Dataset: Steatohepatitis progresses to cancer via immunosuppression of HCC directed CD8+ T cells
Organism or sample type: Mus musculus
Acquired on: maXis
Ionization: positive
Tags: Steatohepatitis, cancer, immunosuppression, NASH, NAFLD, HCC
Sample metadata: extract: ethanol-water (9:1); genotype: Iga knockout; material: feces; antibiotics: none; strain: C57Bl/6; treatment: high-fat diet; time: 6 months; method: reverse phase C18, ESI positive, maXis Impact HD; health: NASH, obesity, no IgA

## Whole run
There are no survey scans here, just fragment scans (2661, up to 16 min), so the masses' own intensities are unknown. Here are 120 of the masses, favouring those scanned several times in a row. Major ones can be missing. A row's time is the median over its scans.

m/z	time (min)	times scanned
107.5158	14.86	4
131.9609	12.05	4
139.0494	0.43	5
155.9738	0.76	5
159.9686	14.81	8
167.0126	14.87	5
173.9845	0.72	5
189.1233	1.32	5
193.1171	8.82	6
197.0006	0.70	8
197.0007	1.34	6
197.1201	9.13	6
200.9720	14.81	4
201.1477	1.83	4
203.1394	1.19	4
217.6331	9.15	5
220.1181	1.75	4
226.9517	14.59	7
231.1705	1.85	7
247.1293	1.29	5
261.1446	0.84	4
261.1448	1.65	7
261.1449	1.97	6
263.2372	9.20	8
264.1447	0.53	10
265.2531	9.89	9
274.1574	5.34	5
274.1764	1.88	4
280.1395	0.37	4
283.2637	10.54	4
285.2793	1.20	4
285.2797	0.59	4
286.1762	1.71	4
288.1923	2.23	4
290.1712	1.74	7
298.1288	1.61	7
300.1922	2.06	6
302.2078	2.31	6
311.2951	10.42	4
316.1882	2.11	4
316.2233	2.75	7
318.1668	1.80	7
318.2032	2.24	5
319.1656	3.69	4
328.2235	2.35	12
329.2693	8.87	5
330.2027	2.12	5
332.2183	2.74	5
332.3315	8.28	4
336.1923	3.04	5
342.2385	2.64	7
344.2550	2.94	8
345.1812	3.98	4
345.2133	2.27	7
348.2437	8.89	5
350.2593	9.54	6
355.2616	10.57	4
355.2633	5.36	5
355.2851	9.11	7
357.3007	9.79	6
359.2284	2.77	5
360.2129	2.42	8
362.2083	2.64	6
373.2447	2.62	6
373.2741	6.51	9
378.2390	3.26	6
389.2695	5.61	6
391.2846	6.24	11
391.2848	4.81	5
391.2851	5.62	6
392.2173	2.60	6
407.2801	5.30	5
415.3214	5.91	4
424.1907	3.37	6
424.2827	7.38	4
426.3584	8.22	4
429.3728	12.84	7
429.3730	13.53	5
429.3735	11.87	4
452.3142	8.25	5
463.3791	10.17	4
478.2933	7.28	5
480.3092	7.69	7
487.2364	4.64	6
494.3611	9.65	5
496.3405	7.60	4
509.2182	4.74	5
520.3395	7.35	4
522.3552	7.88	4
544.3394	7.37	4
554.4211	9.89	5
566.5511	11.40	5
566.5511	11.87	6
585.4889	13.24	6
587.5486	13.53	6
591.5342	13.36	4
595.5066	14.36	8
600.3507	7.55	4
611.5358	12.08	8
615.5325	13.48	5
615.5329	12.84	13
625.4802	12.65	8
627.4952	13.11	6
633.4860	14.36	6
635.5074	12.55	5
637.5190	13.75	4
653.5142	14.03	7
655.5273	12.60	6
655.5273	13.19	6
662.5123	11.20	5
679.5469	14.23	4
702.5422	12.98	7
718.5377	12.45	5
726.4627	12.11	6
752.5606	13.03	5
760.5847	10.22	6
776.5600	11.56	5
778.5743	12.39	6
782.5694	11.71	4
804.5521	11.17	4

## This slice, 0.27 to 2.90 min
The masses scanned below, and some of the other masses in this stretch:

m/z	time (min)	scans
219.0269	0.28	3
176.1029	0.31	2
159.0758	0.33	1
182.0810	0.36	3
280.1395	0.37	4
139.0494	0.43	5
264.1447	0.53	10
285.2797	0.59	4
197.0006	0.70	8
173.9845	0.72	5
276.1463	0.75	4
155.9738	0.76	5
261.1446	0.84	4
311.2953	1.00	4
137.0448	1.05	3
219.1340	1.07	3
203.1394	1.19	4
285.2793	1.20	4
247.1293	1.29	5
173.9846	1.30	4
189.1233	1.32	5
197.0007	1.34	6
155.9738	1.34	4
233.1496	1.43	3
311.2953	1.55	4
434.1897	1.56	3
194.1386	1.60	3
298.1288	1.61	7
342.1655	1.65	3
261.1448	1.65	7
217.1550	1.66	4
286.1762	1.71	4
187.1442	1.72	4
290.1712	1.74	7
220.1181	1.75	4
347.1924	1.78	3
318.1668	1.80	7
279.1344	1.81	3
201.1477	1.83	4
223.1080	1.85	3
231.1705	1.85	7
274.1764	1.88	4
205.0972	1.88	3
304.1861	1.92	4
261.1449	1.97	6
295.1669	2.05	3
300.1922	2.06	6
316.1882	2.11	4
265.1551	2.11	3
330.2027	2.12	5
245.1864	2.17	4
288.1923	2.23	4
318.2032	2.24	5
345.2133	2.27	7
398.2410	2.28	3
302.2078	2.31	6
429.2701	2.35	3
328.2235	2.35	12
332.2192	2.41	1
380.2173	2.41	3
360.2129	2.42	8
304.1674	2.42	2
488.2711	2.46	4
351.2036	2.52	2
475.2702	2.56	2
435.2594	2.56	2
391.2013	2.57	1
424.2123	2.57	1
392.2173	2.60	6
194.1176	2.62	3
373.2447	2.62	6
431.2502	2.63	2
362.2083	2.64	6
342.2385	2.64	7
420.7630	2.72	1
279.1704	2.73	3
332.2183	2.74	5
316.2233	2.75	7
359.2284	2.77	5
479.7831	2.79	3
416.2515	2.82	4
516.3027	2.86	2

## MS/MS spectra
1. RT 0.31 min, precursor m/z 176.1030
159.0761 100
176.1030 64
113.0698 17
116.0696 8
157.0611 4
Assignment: [M+H]+, C6H13N3O3, NC(CCCNC(N)=O)C(=O)O, Citrulline [level 2].
Peaks:
  113.0698 = C5H9N2O+ loss of CH5NO2
  116.0696 = C5H10NO2+ (piece *CCCC(N)C(=O)O)
  159.0761 = C6H11N2O3+ loss of NH3
  176.1030 = C6H14N3O3+ precursor

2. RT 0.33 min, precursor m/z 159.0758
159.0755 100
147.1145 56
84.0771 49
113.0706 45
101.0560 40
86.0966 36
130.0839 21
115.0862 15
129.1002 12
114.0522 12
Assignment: Appears at about the same time as scan 1, and the two masses fit one molecule, C6H13N3O3, as [M+H]+ there and [M+H-NH3]+ here. So this ion is probably C6H11N2O3+.

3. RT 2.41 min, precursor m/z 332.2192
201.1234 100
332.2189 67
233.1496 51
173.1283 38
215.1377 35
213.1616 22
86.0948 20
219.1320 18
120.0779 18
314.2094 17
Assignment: Likely formula C15H29N3O5 ([M+H]+, ion C15H30N3O5+). A better scan would help confirm this. (p = 0.89).
Peaks:
  173.1283 = C8H17N2O2+
  201.1234 = C9H17N2O3+
  215.1377 = C10H19N2O3+
  233.1496 = C10H21N2O4+ loss of C5H9NO
  332.2189 = C15H30N3O5+ precursor

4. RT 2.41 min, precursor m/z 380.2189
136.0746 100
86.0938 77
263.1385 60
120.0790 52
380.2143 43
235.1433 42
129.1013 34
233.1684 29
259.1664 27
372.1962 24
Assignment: Best ion formula, uncertain: C19H30N3O5+.

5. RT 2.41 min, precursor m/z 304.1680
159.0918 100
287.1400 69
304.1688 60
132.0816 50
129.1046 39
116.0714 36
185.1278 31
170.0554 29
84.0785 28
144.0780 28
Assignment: Mass differences fit NH3 to 287.1400.

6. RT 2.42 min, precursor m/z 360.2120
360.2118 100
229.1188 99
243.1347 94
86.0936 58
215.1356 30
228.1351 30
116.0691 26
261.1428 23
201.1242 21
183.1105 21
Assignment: Likely formula C16H29N3O6 ([M+H]+, ion C16H30N3O6+). (p = 0.89).
Peaks:
  229.1188 = C10H17N2O4+
  243.1347 = C14H17N3O+•
  261.1428 = C11H21N2O5+ loss of C5H9NO
  360.2118 = C16H30N3O6+ precursor

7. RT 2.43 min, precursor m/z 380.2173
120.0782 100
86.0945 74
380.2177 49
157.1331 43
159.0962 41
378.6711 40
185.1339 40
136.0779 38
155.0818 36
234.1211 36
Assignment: Best ion formula, uncertain: C19H30N3O5+. A better scan would help confirm this.

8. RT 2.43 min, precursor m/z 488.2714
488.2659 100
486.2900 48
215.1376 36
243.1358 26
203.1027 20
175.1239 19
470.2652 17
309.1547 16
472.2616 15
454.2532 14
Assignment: Unknown.

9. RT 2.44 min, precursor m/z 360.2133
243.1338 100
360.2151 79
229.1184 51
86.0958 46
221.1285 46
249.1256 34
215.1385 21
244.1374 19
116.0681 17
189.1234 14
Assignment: By mass alone: 86.0958 C5H12N+.

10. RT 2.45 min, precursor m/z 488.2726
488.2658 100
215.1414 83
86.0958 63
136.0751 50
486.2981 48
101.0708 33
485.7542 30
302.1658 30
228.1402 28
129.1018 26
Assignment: By mass alone: 101.0708 C4H9N2O+, 86.0958 C5H12N+.

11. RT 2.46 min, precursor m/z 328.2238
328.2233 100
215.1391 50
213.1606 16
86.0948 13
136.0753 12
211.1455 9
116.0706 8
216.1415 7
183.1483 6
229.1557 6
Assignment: Likely formula C16H29N3O4 ([M+H]+, ion C16H30N3O4+). A better scan would help confirm this. (p = 0.93).
Peaks:
  116.0706 = C5H10NO2+
  136.0753 = C8H10NO+
  183.1483 = C10H19N2O+
  215.1391 = C10H19N2O3+
  229.1557 = C14H19N3+•
  328.2233 = C16H30N3O4+ precursor

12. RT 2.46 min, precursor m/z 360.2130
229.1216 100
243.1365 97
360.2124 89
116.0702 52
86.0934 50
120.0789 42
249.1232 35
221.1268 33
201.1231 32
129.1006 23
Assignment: Best ion formula, uncertain: C16H30N3O6+. (p = 0.61).
Chance of each structure for C16H29N3O6 [M+H]+:
  Ile-Glu-Val, CCC(C)C(N)C(=O)NC(CCC(=O)O)C(=O)NC(C(=O)O)C(C)C: 14%
  Leu-Asp-Leu, CC(C)CC(N)C(=O)NC(CC(=O)O)C(=O)NC(CC(C)C)C(=O)O: 8%
  Leu-Glu-Val, CC(C)CC(N)C(=O)NC(CCC(=O)O)C(=O)NC(C(=O)O)C(C)C: 5%
  not listed: 73%
Peaks:
  116.0702 = C5H10NO2+
  201.1231 = C9H17N2O3+
  229.1216 = C15H17O2+
  243.1365 = C14H17N3O+•
  249.1232 = C13H17N2O3+
  360.2124 = C16H30N3O6+ precursor

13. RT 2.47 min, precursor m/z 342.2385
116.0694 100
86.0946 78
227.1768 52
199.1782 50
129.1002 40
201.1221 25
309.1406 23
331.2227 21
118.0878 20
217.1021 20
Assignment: Likely formula C17H31N3O4 ([M+H]+, ion C17H32N3O4+).

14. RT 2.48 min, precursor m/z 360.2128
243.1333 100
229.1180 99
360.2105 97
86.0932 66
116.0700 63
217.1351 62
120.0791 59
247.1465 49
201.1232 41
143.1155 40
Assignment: Best ion formula, uncertain: C16H30N3O6+.

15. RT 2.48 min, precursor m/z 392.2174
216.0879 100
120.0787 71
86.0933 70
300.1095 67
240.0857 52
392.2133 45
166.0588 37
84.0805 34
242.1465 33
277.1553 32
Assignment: Best ion formula, uncertain: C20H30N3O5+. A better scan would help confirm this.

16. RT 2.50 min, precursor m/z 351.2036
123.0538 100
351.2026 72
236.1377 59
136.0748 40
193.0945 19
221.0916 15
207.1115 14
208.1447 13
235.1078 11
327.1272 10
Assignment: Best ion formula, uncertain: C17H27N4O4+. (p = 0.54).
Peaks:
  136.0748 = C8H10NO+
  207.1115 = C11H15N2O2+
  208.1447 = C11H18N3O+
  221.0916 = C11H13N2O3+
  235.1078 = C12H15N2O3+
  236.1377 = C12H18N3O2+
  351.2026 = C17H27N4O4+ precursor

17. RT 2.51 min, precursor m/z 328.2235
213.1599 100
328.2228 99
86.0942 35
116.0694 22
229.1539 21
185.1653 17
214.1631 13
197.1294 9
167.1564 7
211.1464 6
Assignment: Likely formula C16H29N3O4 ([M+H]+, ion C16H30N3O4+). A better scan would help confirm this. (p = 0.93).
Peaks:
  116.0694 = C5H10NO2+
  213.1599 = C11H21N2O2+
  229.1539 = C11H21N2O3+ loss of C5H9NO
  328.2228 = C16H30N3O4+ precursor

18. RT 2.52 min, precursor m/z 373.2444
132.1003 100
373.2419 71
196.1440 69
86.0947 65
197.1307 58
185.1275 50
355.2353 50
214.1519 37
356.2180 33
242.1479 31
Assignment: Best ion formula, uncertain: C17H33N4O5+.

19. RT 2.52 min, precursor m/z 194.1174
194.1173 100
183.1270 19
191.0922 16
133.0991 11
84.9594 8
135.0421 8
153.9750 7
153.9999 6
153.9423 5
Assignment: Ion formula C11H16NO2+; adduct and structure open. A better scan would help confirm this.

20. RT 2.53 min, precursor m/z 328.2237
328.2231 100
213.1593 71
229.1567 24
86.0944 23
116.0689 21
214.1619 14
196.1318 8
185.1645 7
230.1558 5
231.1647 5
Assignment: Likely formula C16H29N3O4 ([M+H]+, ion C16H30N3O4+). A better scan would help confirm this. (p = 0.93).
Peaks:
  185.1645 = C10H21N2O+
  196.1318 = C11H18NO2+
  213.1593 = C11H21N2O2+
  229.1567 = C14H19N3+•
  328.2231 = C16H30N3O4+ precursor

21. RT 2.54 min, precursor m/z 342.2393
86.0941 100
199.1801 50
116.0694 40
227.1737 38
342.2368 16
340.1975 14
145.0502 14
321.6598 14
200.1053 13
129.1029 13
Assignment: Best ion formula, uncertain: C17H32N3O4+.

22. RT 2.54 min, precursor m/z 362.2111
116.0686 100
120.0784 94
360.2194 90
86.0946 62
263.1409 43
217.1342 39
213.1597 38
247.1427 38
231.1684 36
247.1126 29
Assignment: Best ion formula, uncertain: C16H32N3O4S+. The call may need more than this one scan.

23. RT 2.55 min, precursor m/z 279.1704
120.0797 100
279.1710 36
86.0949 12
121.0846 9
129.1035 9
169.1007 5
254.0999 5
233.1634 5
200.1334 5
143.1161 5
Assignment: Likely formula C15H22N2O3 ([M+H]+, ion C15H23N2O3+). (p = 0.97).
Chance of each structure for C15H22N2O3 [M+H]+:
  H-Phe-Leu-OH, CC(C)CC(NC(=O)C(N)Cc1ccccc1)C(=O)O: 14%
  Phenylalanylisoleucine, CCC(C)C(NC(=O)C(N)Cc1ccccc1)C(=O)O: 5%
  not listed: 81%
Peaks:
  120.0797 = C8H10N+
  169.1007 = C13H13+
  233.1634 = C14H21N2O+ loss of CH2O2
  279.1710 = C15H23N2O3+ precursor

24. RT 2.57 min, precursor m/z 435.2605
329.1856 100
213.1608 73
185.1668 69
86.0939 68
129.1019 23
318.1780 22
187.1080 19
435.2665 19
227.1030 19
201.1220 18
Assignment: By mass alone: 129.1019 C6H13N2O+.

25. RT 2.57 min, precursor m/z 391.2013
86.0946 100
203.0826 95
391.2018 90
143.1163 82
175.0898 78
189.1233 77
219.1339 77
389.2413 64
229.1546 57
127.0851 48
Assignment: Best ion formula, uncertain: C16H31N4O5S+.

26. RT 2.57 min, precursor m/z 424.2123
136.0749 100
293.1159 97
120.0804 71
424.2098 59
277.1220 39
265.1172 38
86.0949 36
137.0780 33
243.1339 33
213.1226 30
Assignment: By mass alone: 120.0804 C8H10N+.

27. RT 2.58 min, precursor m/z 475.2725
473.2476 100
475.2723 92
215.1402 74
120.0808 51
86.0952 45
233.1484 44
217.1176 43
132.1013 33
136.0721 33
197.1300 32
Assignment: By mass alone: 120.0808 C8H10N+.

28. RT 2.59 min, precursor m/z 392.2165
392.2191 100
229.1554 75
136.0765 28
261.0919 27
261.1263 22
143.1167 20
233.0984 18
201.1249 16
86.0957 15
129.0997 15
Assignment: Likely formula C20H29N3O5 ([M+H]+, ion C20H30N3O5+).

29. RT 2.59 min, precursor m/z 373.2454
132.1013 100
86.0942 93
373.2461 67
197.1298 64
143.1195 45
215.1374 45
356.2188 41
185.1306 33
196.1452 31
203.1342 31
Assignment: Mass differences fit NH3 to 356.2188.

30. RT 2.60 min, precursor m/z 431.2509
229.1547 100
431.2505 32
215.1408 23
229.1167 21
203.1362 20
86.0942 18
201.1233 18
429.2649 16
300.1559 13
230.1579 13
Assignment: Best ion formula, uncertain: C19H35N4O7+. A better scan would help confirm this. (p = 0.76).
Peaks:
  201.1233 = C9H17N2O3+
  215.1408 = C13H17N3+•
  229.1167 = C10H17N2O4+
  229.1547 = C11H21N2O3+
  431.2505 = C19H35N4O7+ precursor

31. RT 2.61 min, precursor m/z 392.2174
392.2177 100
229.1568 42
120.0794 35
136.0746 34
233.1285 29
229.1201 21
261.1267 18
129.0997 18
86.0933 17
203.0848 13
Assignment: Ion formula C20H30N3O5+; adduct and structure open. A better scan would help confirm this.

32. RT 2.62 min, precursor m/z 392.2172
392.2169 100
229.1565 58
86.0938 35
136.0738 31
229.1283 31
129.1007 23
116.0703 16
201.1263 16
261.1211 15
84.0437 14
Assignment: Ion formula C20H30N3O5+; adduct and structure open. A better scan would help confirm this.

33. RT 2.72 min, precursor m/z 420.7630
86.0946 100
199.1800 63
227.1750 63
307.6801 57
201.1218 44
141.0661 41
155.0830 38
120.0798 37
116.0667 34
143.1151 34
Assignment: By mass alone: 120.0798 C8H10N+.

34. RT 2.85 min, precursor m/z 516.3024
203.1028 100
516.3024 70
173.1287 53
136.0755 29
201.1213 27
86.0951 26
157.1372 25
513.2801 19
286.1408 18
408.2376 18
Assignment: Likely formula C23H41N5O8 ([M+H]+, ion C23H42N5O8+). A better scan would help confirm this. (p = 0.90).
Peaks:
  136.0755 = C8H10NO+
  173.1287 = C8H17N2O2+
  203.1028 = C8H15N2O4+
  286.1408 = C14H22O6+•
  516.3024 = C23H42N5O8+ precursor

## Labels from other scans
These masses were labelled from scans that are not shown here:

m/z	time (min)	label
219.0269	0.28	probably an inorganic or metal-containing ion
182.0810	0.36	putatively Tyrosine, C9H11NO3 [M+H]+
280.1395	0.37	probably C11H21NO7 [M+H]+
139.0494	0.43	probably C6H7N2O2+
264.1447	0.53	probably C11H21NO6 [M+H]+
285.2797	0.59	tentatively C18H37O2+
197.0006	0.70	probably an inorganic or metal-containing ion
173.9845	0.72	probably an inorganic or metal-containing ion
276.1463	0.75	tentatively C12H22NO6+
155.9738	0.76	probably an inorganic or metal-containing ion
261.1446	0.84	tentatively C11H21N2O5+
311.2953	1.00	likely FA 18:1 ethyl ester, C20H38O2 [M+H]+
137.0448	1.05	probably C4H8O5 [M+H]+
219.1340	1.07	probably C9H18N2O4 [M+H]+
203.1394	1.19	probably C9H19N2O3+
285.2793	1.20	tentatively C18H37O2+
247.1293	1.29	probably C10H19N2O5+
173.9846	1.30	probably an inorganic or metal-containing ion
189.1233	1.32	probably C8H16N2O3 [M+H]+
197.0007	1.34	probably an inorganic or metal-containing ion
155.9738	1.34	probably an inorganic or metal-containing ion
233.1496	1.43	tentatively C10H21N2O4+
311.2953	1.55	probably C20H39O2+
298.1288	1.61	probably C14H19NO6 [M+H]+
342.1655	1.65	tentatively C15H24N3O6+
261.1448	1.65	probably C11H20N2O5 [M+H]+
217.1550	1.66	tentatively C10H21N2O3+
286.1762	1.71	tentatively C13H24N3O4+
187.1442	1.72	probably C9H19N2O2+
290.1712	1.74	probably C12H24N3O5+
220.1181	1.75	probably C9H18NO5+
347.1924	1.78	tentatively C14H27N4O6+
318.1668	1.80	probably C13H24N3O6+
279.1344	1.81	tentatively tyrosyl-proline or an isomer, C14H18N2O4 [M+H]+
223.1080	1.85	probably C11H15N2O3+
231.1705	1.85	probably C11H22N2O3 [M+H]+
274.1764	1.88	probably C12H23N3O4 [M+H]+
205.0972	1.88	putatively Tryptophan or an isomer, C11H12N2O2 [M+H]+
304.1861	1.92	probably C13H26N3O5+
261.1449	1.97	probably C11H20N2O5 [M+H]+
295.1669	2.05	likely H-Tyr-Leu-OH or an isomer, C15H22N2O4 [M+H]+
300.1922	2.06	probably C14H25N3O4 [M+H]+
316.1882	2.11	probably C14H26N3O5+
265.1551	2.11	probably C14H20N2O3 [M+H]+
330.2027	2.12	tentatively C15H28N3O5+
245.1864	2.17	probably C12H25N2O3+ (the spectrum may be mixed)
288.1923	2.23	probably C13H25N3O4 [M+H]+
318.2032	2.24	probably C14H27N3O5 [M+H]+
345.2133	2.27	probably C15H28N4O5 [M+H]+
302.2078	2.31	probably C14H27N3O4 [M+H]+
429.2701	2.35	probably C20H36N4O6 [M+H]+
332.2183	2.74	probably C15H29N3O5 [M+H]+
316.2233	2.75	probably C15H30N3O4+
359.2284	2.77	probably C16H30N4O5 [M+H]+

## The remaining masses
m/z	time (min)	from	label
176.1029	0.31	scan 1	putatively Citrulline, C6H13N3O3 [M+H]+
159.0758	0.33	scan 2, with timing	probably [M+H-NH3]+ of the molecule that gives 176.1029 (putatively Citrulline)
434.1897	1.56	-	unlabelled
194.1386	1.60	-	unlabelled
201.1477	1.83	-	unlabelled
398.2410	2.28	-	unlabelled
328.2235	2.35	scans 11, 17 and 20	probably C16H29N3O4 [M+H]+
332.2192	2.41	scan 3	probably C15H29N3O5 [M+H]+
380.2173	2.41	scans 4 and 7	tentatively C19H30N3O5+
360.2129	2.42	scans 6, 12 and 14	probably C16H29N3O6 [M+H]+
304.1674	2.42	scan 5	unlabelled
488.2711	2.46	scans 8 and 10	unlabelled
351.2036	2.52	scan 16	tentatively C17H27N4O4+
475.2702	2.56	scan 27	unlabelled
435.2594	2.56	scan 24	unlabelled
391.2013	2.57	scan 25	tentatively C16H31N4O5S+
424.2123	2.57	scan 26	unlabelled
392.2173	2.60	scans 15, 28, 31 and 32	probably C20H29N3O5 [M+H]+
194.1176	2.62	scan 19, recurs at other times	probably C11H16NO2+ (perhaps background, or a peak's tail)
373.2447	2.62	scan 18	tentatively C17H33N4O5+
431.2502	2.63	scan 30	tentatively C19H35N4O7+
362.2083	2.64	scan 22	tentatively C16H32N3O4S+
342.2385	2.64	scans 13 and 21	probably C17H31N3O4 [M+H]+
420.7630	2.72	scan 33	unlabelled
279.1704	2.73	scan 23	probably C15H22N2O3 [M+H]+
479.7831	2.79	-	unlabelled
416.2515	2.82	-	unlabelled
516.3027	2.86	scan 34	probably C23H41N5O8 [M+H]+

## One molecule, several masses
- At 0.31 min, 2 masses probably come from one molecule, putatively Citrulline (C6H13N3O3): 176.1029 [M+H]+ and 159.0758 [M+H-NH3]+.